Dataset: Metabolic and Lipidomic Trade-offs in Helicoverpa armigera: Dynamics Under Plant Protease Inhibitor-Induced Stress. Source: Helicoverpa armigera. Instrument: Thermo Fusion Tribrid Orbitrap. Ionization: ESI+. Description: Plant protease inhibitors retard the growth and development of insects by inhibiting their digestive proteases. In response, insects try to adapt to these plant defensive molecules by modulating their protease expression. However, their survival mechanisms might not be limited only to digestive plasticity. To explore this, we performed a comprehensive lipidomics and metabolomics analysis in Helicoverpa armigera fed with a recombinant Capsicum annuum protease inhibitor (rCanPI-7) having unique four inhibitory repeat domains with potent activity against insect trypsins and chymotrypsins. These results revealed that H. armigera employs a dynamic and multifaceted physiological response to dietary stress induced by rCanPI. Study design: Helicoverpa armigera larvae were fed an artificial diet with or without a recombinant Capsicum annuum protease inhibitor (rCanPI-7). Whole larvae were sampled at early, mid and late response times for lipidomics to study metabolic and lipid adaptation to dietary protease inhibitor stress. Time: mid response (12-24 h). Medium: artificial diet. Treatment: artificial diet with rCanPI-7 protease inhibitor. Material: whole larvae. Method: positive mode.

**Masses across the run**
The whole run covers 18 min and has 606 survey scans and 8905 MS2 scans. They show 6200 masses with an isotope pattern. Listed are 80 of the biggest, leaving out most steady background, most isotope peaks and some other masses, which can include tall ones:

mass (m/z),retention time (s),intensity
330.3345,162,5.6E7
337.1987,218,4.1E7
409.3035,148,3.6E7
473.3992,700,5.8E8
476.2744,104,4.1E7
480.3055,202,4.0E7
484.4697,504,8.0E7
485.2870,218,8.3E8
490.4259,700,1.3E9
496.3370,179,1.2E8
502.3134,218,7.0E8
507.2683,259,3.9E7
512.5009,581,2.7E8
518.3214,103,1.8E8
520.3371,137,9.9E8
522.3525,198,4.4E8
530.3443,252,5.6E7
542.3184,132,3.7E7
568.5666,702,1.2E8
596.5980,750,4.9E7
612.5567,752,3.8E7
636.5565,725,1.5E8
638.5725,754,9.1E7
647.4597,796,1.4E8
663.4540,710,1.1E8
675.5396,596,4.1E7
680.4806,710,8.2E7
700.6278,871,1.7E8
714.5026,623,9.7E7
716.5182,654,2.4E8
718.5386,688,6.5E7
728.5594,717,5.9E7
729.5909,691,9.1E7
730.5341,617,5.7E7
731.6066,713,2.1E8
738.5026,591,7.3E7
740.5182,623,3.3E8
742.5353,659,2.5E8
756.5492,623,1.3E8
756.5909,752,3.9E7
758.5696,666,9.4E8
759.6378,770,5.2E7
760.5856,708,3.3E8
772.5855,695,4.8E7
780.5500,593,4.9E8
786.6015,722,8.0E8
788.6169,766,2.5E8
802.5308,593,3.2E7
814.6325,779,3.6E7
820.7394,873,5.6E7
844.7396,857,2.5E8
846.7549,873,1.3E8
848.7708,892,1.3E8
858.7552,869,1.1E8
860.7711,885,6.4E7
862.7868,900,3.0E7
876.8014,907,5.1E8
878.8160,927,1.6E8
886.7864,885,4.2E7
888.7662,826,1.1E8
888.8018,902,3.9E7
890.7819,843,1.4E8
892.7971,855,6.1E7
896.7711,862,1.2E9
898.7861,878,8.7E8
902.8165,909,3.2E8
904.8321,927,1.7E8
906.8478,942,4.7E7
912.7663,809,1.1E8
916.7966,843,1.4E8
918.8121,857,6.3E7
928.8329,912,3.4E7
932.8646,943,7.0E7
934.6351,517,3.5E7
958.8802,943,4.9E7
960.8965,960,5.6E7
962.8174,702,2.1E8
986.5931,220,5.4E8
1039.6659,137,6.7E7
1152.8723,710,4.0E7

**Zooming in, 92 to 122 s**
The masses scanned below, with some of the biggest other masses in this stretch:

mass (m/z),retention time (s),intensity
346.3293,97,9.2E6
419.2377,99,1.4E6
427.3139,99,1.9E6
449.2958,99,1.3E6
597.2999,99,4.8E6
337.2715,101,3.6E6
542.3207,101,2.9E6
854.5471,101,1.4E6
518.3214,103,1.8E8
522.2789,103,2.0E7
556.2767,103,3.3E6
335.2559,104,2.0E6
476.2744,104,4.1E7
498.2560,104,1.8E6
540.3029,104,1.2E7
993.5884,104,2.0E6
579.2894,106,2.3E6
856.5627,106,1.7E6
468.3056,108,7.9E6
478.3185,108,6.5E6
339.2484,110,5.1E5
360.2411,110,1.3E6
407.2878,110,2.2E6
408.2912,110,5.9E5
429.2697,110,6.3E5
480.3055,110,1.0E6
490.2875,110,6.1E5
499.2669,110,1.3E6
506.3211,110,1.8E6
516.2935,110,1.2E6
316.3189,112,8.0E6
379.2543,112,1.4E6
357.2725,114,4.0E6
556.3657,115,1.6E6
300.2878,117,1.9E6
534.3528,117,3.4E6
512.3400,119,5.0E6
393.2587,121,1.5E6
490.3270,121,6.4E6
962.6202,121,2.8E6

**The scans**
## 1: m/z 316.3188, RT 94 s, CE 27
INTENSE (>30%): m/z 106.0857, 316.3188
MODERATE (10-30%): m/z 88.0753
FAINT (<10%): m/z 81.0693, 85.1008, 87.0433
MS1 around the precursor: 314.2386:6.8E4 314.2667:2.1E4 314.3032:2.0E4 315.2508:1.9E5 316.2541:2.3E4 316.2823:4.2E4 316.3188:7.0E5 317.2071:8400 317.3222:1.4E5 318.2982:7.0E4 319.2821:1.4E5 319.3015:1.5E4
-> Ion formula C19H42NO2+; adduct and structure open.

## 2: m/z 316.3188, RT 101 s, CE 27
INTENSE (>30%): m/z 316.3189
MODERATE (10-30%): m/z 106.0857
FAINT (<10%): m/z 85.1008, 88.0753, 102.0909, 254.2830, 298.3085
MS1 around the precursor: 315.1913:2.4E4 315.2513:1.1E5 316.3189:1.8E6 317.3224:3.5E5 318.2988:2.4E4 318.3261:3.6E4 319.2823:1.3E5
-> Ion formula C19H42NO2+; adduct and structure open.

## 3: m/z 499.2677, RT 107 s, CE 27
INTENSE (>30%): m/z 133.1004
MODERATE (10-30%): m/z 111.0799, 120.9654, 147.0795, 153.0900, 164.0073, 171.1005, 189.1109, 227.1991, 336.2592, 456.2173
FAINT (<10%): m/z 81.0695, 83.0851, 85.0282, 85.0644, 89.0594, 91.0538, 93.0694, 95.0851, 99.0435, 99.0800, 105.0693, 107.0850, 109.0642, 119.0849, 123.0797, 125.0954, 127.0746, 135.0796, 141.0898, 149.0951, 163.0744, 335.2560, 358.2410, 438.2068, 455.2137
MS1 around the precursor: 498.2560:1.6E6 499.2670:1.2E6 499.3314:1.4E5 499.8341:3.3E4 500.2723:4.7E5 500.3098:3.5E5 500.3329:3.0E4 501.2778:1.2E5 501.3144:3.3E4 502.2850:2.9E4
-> Ion formula probably C29H39O7+.

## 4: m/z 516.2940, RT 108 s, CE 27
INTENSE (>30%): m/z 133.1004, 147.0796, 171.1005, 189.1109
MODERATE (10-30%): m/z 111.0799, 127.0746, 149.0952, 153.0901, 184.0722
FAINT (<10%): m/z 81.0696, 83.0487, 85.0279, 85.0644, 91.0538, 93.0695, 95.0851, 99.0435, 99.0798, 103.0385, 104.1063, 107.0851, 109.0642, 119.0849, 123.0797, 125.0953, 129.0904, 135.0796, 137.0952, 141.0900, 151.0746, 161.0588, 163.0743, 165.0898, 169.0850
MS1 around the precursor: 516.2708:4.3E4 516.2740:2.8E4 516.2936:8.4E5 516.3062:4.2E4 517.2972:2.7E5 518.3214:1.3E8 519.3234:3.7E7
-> Likely formula C29H38O7 ([M+NH4]+, ion C29H42NO7+).

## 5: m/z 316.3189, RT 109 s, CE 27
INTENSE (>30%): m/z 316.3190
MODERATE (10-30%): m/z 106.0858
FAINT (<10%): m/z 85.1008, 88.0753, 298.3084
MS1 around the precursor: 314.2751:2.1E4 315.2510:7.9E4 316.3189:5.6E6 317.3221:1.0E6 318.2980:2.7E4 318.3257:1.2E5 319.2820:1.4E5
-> Ion formula C19H42NO2+; adduct and structure open.

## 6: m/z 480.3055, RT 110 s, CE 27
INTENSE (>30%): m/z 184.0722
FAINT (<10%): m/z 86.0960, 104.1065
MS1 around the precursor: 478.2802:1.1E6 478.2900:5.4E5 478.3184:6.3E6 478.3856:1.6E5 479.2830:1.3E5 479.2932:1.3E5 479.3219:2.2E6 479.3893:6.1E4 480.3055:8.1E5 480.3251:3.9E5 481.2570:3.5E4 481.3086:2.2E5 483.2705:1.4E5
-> No confident match or formula.

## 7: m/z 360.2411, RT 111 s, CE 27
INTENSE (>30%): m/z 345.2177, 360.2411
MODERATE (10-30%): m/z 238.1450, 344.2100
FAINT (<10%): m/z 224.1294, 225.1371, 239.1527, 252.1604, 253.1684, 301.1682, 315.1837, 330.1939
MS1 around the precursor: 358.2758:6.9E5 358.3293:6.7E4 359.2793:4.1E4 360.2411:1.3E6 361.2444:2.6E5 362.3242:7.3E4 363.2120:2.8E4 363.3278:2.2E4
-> Likely 4-{bis[4-(dimethylamino)phenyl]methyl}-N-methylaniline, CNc1ccc(C(c2ccc(N(C)C)cc2)c2ccc(N(C)C)cc2)cc1 (C24H29N3, [M+H]+). Class: Triphenyl compounds.
Structure candidates for C24H29N3 [M+H]+, most likely first:
4-{bis[4-(dimethylamino)phenyl]methyl}-N-methylaniline, CNc1ccc(C(c2ccc(N(C)C)cc2)c2ccc(N(C)C)cc2)cc1 73%
none of these 27%

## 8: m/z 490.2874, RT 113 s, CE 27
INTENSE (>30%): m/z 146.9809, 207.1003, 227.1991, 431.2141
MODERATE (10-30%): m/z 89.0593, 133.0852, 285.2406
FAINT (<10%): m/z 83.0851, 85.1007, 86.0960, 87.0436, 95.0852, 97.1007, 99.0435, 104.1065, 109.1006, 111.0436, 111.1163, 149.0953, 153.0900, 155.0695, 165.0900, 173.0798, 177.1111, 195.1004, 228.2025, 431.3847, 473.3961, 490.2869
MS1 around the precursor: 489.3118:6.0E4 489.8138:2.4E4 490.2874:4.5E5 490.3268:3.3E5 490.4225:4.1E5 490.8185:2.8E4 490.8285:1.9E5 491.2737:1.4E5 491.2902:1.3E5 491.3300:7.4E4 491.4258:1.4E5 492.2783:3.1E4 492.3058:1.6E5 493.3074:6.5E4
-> Probably LPC 14:0, C22H46NO7P, as [M+Na]+. A better scan would help confirm this. The spectrum may be mixed.

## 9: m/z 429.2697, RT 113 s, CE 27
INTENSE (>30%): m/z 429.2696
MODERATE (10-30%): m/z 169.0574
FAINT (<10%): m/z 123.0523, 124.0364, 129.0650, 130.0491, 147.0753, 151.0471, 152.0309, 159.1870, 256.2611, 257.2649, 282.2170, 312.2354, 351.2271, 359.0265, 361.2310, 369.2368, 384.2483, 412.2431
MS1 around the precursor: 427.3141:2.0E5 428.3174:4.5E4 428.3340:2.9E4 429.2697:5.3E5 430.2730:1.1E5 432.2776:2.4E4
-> Tentatively the lipid FA 18:3 amide of glutamine (C23H38N2O4, [M+Na]+). Another ion of the same compound would help confirm this.

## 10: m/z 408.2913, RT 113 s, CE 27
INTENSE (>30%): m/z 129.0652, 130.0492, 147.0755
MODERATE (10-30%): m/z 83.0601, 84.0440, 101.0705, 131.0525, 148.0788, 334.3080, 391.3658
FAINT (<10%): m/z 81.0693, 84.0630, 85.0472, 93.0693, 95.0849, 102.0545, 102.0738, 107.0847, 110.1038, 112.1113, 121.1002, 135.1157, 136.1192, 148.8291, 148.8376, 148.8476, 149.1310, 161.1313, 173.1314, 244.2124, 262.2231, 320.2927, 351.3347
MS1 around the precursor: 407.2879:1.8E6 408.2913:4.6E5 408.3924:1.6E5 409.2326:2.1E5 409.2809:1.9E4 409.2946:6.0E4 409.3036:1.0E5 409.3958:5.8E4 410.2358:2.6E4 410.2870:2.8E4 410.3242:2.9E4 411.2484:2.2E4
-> Ion formula probably C23H39N2O4+. The selected precursor is its M+1 isotope peak.

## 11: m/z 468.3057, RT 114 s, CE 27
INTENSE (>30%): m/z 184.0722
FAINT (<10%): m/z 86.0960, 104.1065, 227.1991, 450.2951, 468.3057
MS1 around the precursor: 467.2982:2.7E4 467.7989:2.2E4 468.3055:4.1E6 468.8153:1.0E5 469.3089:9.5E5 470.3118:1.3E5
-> Comes out with scan 8, and the two masses fit one molecule, C22H46NO7P, as [M+Na]+ there and [M+H]+ here. LPC 14:0, C22H46NO7P, [M+H]+; lysophosphatidylcholine by its class-specific fragments. The spectrum gives chain length, not branching or attachment site.

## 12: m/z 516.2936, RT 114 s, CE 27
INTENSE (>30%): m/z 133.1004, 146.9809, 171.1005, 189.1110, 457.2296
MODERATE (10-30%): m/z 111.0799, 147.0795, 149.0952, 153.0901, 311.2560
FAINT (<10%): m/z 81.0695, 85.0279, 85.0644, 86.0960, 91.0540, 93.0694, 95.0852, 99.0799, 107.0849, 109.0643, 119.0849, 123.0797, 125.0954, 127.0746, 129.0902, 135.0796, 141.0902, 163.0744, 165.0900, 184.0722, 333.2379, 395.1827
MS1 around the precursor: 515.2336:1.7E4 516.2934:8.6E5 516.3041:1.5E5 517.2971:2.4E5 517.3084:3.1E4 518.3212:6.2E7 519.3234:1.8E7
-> Likely formula C29H38O7 ([M+NH4]+, ion C29H42NO7+).

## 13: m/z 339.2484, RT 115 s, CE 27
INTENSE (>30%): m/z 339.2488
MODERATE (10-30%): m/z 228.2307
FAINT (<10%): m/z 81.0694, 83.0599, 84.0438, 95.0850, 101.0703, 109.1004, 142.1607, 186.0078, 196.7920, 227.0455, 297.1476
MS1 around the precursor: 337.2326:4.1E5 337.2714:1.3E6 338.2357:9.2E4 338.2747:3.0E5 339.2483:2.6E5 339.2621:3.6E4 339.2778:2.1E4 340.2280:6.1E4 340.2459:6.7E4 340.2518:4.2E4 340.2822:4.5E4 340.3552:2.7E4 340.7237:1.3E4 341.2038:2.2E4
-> By mass alone: 101.0703 C4H9N2O+, 95.0850 C7H11+, 84.0438 C4H6NO+, 83.0599 C4H7N2+, 81.0694 C6H9+. Commonly read as 84.0438 (glutamate or glutamine fragment), though other structures fit.

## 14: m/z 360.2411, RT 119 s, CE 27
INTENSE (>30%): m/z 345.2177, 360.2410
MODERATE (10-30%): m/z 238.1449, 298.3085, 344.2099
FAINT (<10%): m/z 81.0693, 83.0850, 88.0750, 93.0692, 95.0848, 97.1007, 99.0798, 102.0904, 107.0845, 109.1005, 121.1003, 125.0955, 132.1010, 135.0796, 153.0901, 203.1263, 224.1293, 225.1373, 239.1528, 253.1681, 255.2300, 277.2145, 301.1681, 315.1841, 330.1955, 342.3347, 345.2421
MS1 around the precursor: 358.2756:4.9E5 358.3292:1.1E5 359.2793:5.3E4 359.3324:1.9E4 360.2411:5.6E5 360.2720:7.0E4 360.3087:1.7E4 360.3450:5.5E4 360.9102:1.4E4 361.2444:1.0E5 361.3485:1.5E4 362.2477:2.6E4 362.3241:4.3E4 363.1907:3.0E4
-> [M+H]+ of C24H29N3; best candidate, uncertain: 4-{bis[4-(dimethylamino)phenyl]methyl}-N-methylaniline, CNc1ccc(C(c2ccc(N(C)C)cc2)c2ccc(N(C)C)cc2)cc1. Class: Triphenyl compounds. A better scan would help confirm this.
Structure candidates for C24H29N3 [M+H]+, most likely first:
4-{bis[4-(dimethylamino)phenyl]methyl}-N-methylaniline, CNc1ccc(C(c2ccc(N(C)C)cc2)c2ccc(N(C)C)cc2)cc1 68%
none of these 32%

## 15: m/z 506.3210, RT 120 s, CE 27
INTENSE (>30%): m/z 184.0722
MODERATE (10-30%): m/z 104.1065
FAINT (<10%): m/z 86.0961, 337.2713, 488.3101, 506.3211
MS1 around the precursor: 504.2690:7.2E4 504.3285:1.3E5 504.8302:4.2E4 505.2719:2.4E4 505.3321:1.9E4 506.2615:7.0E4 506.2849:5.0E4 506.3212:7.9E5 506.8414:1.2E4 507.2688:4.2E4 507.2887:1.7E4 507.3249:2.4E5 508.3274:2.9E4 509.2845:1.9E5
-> Tentatively the lipid LPC 17:2 (C25H48NO7P, [M+H]+). A better scan would help confirm this.

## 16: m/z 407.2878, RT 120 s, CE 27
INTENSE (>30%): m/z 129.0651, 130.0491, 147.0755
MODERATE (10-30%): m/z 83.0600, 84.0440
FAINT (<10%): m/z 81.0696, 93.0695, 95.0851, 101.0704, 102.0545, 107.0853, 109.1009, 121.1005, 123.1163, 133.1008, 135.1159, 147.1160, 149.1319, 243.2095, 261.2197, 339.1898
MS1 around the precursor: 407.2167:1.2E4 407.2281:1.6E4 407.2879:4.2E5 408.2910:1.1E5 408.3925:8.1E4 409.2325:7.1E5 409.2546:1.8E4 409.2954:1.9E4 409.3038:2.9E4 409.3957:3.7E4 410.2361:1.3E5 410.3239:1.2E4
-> Comes out with scan 9, and together they fit one molecule, C23H38N2O4, as [M+Na]+ there and [M+H]+ here. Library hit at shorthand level: FA 18:3 amide of glutamine | C23H38N2O4 | [M+H]+. Class: N-acyl amide.

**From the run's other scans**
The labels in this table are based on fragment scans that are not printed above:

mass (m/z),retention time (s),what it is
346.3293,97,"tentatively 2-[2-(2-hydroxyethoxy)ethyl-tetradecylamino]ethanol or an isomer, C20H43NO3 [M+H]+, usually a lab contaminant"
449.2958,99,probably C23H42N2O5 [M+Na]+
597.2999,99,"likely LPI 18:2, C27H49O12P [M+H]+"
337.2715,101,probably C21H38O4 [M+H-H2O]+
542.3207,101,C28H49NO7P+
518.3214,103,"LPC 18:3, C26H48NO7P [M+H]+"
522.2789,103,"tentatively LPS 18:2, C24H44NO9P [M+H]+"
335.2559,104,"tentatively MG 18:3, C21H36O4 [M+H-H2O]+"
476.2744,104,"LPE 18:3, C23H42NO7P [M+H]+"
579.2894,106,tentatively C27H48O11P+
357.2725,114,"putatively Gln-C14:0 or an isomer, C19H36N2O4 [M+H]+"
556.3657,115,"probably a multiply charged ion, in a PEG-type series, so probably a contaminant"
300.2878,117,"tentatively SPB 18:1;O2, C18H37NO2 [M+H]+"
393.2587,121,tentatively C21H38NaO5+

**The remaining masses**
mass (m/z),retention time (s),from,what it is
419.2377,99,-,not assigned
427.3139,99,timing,probably [M+H]+ of the molecule that gives 449.2958 (C23H42N2O5)
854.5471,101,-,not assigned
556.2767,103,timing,probably [M+K]+ of the molecule that gives 518.3214 (LPC 18:3)
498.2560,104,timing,probably [M+Na]+ of the molecule that gives 476.2744 (LPE 18:3)
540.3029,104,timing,probably [M+Na]+ of the molecule that gives 518.3214 (LPC 18:3)
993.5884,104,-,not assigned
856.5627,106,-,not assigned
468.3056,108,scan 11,"LPC 14:0, C22H46NO7P [M+H]+"
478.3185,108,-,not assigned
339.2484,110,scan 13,not assigned
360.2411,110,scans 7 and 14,"likely 4-{bis[4-(dimethylamino)phenyl]methyl}-N-methylaniline, C24H29N3 [M+H]+, usually a lab contaminant"
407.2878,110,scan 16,"putatively FA 18:3 amide of glutamine, C23H38N2O4 [M+H]+"
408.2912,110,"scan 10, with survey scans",probably an isotope peak of 407.2878
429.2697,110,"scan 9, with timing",probably [M+Na]+ of the molecule that gives 407.2878 (putatively FA 18:3 amide of glutamine)
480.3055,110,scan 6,not assigned
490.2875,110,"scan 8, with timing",probably [M+Na]+ of the molecule that gives 468.3056 (LPC 14:0)
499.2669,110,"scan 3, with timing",probably [M+H]+ of the molecule that gives 516.2935 (C29H38O7)
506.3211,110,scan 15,"tentatively LPC 17:2, C25H48NO7P [M+H]+"
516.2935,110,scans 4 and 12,probably C29H38O7 [M+NH4]+
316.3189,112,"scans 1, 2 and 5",C19H42NO2+
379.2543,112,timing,probably [M+Na]+ of the molecule that gives 357.2725 (putatively Gln-C14:0 or an isomer)
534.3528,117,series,"likely an ethoxylated polymer, in a series with steps of C2H4O"
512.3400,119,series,"likely an ethoxylated polymer, in a series with steps of C2H4O"
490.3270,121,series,"likely an ethoxylated polymer, in a series with steps of C2H4O"
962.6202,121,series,"likely an ethoxylated polymer, in a series with steps of C2H4O"

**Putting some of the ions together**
- At 99 s, 2 masses probably come from one molecule, C23H42N2O5: 449.2958 [M+Na]+ and 427.3139 [M+H]+.
- At 103 s, 3 masses probably come from one molecule, LPC 18:3 (C26H48NO7P): 518.3214 [M+H]+, 540.3029 [M+Na]+ and 556.2767 [M+K]+.
- At 104 s, 2 masses probably come from one molecule, LPE 18:3 (C23H42NO7P): 476.2744 [M+H]+ and 498.2560 [M+Na]+.
- At 108 s, 2 masses probably come from one molecule, LPC 14:0 (C22H46NO7P): 468.3056 [M+H]+ and 490.2875 [M+Na]+.
- At 110 s, 2 masses probably come from one molecule, putatively FA 18:3 amide of glutamine (C23H38N2O4): 407.2878 [M+H]+ and 429.2697 [M+Na]+.
- At 110 s, 2 masses probably come from one molecule, C29H38O7: 516.2935 [M+NH4]+ and 499.2669 [M+H]+.
- At 114 s, 2 masses probably come from one molecule, putatively Gln-C14:0 or an isomer (C19H36N2O4): 357.2725 [M+H]+ and 379.2543 [M+Na]+.